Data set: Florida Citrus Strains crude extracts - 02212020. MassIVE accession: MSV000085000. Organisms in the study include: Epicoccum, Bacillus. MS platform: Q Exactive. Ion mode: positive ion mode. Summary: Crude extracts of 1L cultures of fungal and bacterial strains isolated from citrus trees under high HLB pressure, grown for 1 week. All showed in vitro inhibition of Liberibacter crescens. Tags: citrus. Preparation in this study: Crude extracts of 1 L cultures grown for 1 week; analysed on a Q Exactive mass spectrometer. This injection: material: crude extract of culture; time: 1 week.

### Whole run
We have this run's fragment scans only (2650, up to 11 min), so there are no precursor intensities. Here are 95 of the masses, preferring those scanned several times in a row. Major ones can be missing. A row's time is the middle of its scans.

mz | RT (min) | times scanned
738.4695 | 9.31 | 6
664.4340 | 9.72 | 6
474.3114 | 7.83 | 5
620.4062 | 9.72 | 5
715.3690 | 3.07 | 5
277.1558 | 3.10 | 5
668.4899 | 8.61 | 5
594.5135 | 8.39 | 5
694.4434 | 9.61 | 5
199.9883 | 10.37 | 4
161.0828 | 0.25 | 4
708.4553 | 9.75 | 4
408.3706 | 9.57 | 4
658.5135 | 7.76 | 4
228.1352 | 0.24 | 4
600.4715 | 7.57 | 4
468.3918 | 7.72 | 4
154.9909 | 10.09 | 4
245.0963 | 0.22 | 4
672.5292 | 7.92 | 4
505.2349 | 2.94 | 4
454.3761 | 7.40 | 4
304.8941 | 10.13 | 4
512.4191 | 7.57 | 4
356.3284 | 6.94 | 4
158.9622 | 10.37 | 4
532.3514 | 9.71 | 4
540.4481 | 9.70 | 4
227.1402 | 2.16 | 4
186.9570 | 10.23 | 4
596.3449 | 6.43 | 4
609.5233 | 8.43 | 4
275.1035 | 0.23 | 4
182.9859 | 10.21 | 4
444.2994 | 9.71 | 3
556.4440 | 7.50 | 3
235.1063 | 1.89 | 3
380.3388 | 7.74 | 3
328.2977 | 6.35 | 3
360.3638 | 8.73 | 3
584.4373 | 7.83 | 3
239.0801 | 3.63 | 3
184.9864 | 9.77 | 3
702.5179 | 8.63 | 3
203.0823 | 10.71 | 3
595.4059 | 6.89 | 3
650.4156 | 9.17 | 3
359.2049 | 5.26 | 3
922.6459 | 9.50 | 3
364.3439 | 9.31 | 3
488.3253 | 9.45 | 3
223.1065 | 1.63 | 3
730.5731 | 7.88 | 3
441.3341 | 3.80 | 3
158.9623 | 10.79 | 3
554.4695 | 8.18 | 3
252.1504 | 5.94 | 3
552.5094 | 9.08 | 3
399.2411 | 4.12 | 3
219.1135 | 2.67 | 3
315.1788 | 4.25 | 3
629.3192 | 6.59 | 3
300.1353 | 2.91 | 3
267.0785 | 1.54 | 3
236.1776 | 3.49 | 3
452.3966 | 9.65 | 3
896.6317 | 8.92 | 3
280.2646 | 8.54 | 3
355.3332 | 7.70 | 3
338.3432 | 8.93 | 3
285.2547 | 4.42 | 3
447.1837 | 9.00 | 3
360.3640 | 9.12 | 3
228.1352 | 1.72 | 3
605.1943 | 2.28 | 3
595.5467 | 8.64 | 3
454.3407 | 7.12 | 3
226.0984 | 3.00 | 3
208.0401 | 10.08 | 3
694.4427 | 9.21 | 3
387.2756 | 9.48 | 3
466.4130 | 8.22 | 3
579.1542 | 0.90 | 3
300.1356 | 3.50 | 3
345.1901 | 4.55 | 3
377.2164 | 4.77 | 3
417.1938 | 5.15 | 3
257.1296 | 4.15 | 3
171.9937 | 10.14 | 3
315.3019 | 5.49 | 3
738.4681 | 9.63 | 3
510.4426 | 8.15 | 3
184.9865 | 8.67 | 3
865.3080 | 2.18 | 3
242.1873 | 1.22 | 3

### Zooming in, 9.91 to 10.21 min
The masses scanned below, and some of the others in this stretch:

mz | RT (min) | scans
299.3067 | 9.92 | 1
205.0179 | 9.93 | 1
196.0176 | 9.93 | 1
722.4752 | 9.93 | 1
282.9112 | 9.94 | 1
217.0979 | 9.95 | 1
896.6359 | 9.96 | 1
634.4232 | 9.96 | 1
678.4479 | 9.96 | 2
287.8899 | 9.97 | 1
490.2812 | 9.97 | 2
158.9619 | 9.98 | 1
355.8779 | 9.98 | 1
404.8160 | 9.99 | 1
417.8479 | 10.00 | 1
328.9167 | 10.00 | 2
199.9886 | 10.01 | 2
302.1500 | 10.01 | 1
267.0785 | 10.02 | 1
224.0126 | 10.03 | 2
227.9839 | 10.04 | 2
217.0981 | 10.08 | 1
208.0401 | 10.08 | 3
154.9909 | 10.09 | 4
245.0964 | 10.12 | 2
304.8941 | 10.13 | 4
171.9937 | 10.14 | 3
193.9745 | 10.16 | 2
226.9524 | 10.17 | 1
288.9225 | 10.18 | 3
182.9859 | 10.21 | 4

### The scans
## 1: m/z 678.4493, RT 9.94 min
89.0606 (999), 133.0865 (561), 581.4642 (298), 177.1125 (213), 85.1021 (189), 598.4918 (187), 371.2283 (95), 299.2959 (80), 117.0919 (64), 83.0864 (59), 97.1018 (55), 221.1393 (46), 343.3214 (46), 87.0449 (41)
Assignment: C31H68NO12S+; most likely C31H64O12S as [M+NH4]+. No structure assigned.
Candidates for C31H64O12S [M+NH4]+, with the chance of each:
CCCCCCCCCCCCCCCOCCOCCOCCOCCOCCOCCOCCOCCOS(=O)(=O)O (in silico), p=0.17
something else, p=0.83
Peak formulas, by exact mass:
581.4642 = C31H65O9+ (loss of H3NO3S)
343.3214 = C21H43O3+
299.2959 = C19H39O2+
221.1393 = C10H21O5+
177.1125 = C8H17O4+
133.0865 = C6H13O3+
117.0919 = C6H13O2+
97.1018 = C7H13+
89.0606 = C4H9O2+
87.0449 = C4H7O2+
85.1021 = C6H13+
83.0864 = C6H11+

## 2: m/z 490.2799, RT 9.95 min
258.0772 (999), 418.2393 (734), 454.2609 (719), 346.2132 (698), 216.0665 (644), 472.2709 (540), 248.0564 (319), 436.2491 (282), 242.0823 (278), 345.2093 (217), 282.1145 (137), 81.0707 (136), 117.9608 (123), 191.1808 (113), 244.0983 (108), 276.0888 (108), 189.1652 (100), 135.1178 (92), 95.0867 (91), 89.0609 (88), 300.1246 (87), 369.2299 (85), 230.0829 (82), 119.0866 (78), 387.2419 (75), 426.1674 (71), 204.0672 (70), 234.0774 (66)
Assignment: C27H40NO7+; most likely C27H39NO7 as [M+H]+. No structure assigned.
Peak formulas, by exact mass:
472.2709 = C27H38NO6+ (loss of H2O)
454.2609 = C27H36NO5+ (loss of 2 H2O)
436.2491 = C27H34NO4+ (loss of 3 H2O)
418.2393 = C27H32NO3+
369.2299 = C20H33O6+
345.2093 = C21H29O4+
300.1246 = C17H18NO4+
276.0888 = C14H14NO5+
258.0772 = C14H12NO4+
248.0564 = C12H10NO5+
244.0983 = C14H14NO3+
242.0823 = C14H12NO3+
234.0774 = C12H12NO4+
230.0829 = C13H12NO3+
216.0665 = C12H10NO3+
204.0672 = C11H10NO3+
191.1808 = C14H23+
189.1652 = C14H21+
135.1178 = C10H15+
119.0866 = C9H11+
95.0867 = C7H11+
81.0707 = C6H9+

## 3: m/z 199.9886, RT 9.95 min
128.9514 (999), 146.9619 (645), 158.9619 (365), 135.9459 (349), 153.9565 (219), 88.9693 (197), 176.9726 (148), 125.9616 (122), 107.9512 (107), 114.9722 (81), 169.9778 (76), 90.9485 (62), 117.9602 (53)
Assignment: Reads as inorganic or metal-containing ion.

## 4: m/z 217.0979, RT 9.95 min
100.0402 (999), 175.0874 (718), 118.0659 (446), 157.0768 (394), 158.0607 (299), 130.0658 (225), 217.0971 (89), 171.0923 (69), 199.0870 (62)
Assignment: C12H13N2O2+; most likely C12H12N2O2 as [M+H]+. No structure assigned. Likely class: Indoles and derivatives.
Candidates for C12H12N2O2 [M+H]+, with the chance of each:
N-Acetyl-beta-oxotryptamine, CC(=O)NCC(=O)c1c[nH]c2ccccc12, p=0.47
N-[(1S)-1-(1H-indol-3-yl)-2-oxoethyl]acetamide, CC(=O)NC(C=O)c1c[nH]c2ccccc12, p=0.04
something else, p=0.49
Peak formulas, by exact mass:
217.0971 = precursor
199.0870 = C12H11N2O+ (loss of H2O)
175.0874 = C10H11N2O+ (loss of C2H2O)
171.0923 = C11H11N2+ (loss of CH2O2)
158.0607 = C10H8NO+ (loss of C2H5NO)
157.0768 = C10H9N2+ (loss of C2H4O2)
130.0658 = C9H8N+ (loss of C3H5NO2)
118.0659 = C8H8N+ (loss of C4H5NO2)
100.0402 = C4H6NO2+

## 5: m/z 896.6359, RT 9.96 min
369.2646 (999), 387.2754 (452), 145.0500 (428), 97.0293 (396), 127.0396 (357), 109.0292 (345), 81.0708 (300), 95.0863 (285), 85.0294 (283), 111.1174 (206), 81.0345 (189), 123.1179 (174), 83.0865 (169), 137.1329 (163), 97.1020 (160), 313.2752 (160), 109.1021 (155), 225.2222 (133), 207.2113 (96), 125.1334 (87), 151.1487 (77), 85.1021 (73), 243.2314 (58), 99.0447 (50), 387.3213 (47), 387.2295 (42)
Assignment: C46H90NO15+; most likely C46H86O15 as [M+NH4]+. No structure assigned.
Peak formulas, by exact mass:
387.2754 = C21H39O6+
369.2646 = C21H37O5+
313.2752 = C19H37O3+
225.2222 = C15H29O+
207.2113 = C15H27+
151.1487 = C11H19+
145.0500 = C6H9O4+
137.1329 = C10H17+
127.0396 = C6H7O3+
125.1334 = C9H17+
123.1179 = C9H15+
111.1174 = C8H15+
109.1021 = C8H13+
109.0292 = C6H5O2+
99.0447 = C5H7O2+
97.1020 = C7H13+
97.0293 = C5H5O2+
95.0863 = C7H11+
85.1021 = C6H13+
85.0294 = C4H5O2+
83.0865 = C6H11+
81.0708 = C6H9+
81.0345 = C5H5O+

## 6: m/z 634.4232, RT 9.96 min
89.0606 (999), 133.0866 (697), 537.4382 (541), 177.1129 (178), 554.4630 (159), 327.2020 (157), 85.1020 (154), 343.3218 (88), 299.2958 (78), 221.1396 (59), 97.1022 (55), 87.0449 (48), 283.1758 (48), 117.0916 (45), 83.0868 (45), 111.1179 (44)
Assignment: C29H64NO11S+; most likely C29H60O11S as [M+NH4]+. No structure assigned.
Candidates for C29H60O11S [M+NH4]+, with the chance of each:
CCCCCCCCCCCCCCCOCCOCCOCCOCCOCCOCCOCCOS(=O)(=O)O (in silico), p=0.15
something else, p=0.85
Peak formulas, by exact mass:
537.4382 = C29H61O8+ (loss of H3NO3S)
343.3218 = C21H43O3+
299.2958 = C19H39O2+
283.1758 = C12H27O7+
221.1396 = C10H21O5+
177.1129 = C8H17O4+
133.0866 = C6H13O3+
117.0916 = C6H13O2+
111.1179 = C8H15+
97.1022 = C7H13+
89.0606 = C4H9O2+
87.0449 = C4H7O2+
85.1020 = C6H13+
83.0868 = C6H11+

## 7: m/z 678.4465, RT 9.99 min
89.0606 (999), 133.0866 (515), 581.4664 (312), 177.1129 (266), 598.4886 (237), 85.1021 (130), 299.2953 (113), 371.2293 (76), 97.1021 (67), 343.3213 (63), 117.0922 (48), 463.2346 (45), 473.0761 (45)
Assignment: C31H68NO12S+; most likely C31H64O12S as [M+NH4]+. No structure assigned.
Candidates for C31H64O12S [M+NH4]+, with the chance of each:
CCCCCCCCCCCCCCCOCCOCCOCCOCCOCCOCCOCCOCCOS(=O)(=O)O (in silico), p=0.17
something else, p=0.83
Peak formulas, by exact mass:
581.4664 = C31H65O9+ (loss of H3NO3S)
371.2293 = C16H35O9+
343.3213 = C21H43O3+
299.2953 = C19H39O2+
177.1129 = C8H17O4+
133.0866 = C6H13O3+
117.0922 = C6H13O2+
97.1021 = C7H13+
89.0606 = C4H9O2+
85.1021 = C6H13+

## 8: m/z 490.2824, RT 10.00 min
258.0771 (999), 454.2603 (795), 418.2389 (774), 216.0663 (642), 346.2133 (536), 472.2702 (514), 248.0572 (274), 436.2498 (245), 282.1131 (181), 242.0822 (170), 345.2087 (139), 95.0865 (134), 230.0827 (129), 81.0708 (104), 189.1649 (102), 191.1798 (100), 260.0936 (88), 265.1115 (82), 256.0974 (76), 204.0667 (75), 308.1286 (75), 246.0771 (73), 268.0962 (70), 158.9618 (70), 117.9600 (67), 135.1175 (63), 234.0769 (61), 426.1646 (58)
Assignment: C27H40NO7+; most likely C27H39NO7 as [M+H]+. No structure assigned.
Peak formulas, by exact mass:
472.2702 = C27H38NO6+ (loss of H2O)
454.2603 = C27H36NO5+ (loss of 2 H2O)
436.2498 = C27H34NO4+ (loss of 3 H2O)
418.2389 = C27H32NO3+
345.2087 = C21H29O4+
260.0936 = C14H14NO4+
258.0771 = C14H12NO4+
256.0974 = C15H14NO3+
248.0572 = C12H10NO5+
246.0771 = C13H12NO4+
242.0822 = C14H12NO3+
234.0769 = C12H12NO4+
230.0827 = C13H12NO3+
216.0663 = C12H10NO3+
204.0667 = C11H10NO3+
191.1798 = C14H23+
189.1649 = C14H21+
135.1175 = C10H15+
95.0865 = C7H11+
81.0708 = C6H9+

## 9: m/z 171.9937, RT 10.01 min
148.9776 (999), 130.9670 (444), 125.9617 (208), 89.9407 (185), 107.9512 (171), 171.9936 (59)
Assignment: Reads as inorganic or metal-containing ion.

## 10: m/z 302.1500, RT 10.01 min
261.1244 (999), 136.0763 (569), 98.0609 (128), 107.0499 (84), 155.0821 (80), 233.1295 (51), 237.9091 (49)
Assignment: Tentative composition C16H20N3O3+.
Peak formulas, by exact mass:
261.1244 = C14H17N2O3+ (loss of C2H3N)
233.1295 = C13H17N2O2+ (loss of C3H3NO)
155.0821 = C7H11N2O2+
136.0763 = C8H10NO+
107.0499 = C7H7O+
98.0609 = C5H8NO+

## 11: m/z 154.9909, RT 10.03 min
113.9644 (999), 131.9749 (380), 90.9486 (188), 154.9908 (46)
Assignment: Reads as inorganic or metal-containing ion.

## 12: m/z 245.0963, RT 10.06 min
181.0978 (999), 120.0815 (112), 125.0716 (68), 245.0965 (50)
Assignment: C10H17N2O3S+; most likely C10H16N2O3S as [M+H]+. No structure assigned. Likely class: Carboxylic acids and derivatives.
Candidates for C10H16N2O3S [M+H]+, with the chance of each:
Cyclo(L-Pro-OMet), C[S+]([O-])CCC1NC(=O)C2CCCN2C1=O, p=0.41
something else, p=0.59
Peak formulas, by exact mass:
245.0965 = precursor
181.0978 = C9H13N2O2+ (loss of CH4OS)
125.0716 = C6H9N2O+
120.0815 = C8H10N+

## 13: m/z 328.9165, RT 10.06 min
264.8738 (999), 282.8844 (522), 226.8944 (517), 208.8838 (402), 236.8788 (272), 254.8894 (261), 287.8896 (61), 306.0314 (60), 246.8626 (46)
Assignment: Reads as inorganic or metal-containing ion.

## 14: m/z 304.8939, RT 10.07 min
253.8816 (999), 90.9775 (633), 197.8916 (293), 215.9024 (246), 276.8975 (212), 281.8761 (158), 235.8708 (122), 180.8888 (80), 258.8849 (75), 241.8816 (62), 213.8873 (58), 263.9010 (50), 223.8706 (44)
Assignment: Reads as inorganic or metal-containing ion.

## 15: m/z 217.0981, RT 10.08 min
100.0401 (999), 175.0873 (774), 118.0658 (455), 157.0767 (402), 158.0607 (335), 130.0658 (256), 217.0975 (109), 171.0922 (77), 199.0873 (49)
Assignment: C12H13N2O2+; most likely C12H12N2O2 as [M+H]+. No structure assigned. Likely class: Indoles and derivatives.
Candidates for C12H12N2O2 [M+H]+, with the chance of each:
N-Acetyl-beta-oxotryptamine, CC(=O)NCC(=O)c1c[nH]c2ccccc12, p=0.48
N-[(1S)-1-(1H-indol-3-yl)-2-oxoethyl]acetamide, CC(=O)NC(C=O)c1c[nH]c2ccccc12, p=0.04
something else, p=0.48
Peak formulas, by exact mass:
217.0975 = precursor
199.0873 = C12H11N2O+ (loss of H2O)
175.0873 = C10H11N2O+ (loss of C2H2O)
171.0922 = C11H11N2+ (loss of CH2O2)
158.0607 = C10H8NO+ (loss of C2H5NO)
157.0767 = C10H9N2+ (loss of C2H4O2)
130.0658 = C9H8N+ (loss of C3H5NO2)
118.0658 = C8H8N+ (loss of C4H5NO2)
100.0401 = C4H6NO2+

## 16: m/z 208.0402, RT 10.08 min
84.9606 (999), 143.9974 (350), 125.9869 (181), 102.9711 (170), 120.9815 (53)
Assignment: Reads as calcium adduct ion (CaC7H10N3O2+).

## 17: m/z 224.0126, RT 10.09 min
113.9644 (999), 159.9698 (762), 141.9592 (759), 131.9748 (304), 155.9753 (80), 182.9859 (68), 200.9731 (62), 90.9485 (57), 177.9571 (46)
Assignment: Reads as inorganic or metal-containing ion.

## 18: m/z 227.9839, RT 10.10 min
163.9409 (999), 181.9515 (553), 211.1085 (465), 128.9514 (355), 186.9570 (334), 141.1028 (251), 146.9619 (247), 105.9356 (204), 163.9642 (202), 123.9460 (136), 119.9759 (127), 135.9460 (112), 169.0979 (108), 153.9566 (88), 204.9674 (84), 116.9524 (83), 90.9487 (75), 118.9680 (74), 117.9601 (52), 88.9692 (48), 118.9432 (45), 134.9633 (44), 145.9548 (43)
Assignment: Reads as inorganic or metal-containing ion.

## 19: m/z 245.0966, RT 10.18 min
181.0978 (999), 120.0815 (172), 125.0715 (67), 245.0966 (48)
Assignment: C10H17N2O3S+; most likely C10H16N2O3S as [M+H]+. No structure assigned. Likely class: Carboxylic acids and derivatives.
Candidates for C10H16N2O3S [M+H]+, with the chance of each:
Cyclo(L-Pro-OMet), C[S+]([O-])CCC1NC(=O)C2CCCN2C1=O, p=0.40
something else, p=0.60
Peak formulas, by exact mass:
245.0966 = precursor
181.0978 = C9H13N2O2+ (loss of CH4OS)
125.0715 = C6H9N2O+
120.0815 = C8H10N+

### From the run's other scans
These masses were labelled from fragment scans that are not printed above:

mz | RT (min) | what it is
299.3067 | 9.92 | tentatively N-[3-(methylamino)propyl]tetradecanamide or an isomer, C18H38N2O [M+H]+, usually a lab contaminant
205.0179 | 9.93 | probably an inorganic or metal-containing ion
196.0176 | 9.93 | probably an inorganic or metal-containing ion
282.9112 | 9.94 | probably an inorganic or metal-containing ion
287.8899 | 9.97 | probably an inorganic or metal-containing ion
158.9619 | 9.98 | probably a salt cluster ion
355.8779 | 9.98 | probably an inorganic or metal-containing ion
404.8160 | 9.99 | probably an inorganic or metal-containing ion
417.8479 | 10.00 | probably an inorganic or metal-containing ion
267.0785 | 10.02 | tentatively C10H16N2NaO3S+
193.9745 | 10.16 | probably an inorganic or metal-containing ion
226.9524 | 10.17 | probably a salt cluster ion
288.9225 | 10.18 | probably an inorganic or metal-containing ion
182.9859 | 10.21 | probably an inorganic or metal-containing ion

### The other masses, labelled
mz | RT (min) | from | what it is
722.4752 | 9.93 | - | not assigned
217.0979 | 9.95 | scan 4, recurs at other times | probably C12H12N2O2 [M+H]+ (perhaps background, or a peak's tail)
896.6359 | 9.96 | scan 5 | probably C46H86O15 [M+NH4]+
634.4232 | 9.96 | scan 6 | probably C29H60O11S [M+NH4]+
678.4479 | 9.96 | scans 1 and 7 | probably C31H64O12S [M+NH4]+
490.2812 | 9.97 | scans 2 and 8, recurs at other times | probably C27H39NO7 [M+H]+ (perhaps background, or a peak's tail)
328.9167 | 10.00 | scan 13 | probably an inorganic or metal-containing ion
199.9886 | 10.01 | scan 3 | probably an inorganic or metal-containing ion
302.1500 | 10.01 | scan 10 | tentatively C16H20N3O3+
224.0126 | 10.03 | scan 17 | probably an inorganic or metal-containing ion
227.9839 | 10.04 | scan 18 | probably an inorganic or metal-containing ion
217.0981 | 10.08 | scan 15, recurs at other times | probably C12H12N2O2 [M+H]+ (perhaps background, or a peak's tail)
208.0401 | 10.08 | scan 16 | probably a calcium adduct ion
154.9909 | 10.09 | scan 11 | probably an inorganic or metal-containing ion
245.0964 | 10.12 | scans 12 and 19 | probably C10H16N2O3S [M+H]+
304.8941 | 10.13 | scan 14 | probably an inorganic or metal-containing ion
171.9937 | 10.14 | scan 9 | probably an inorganic or metal-containing ion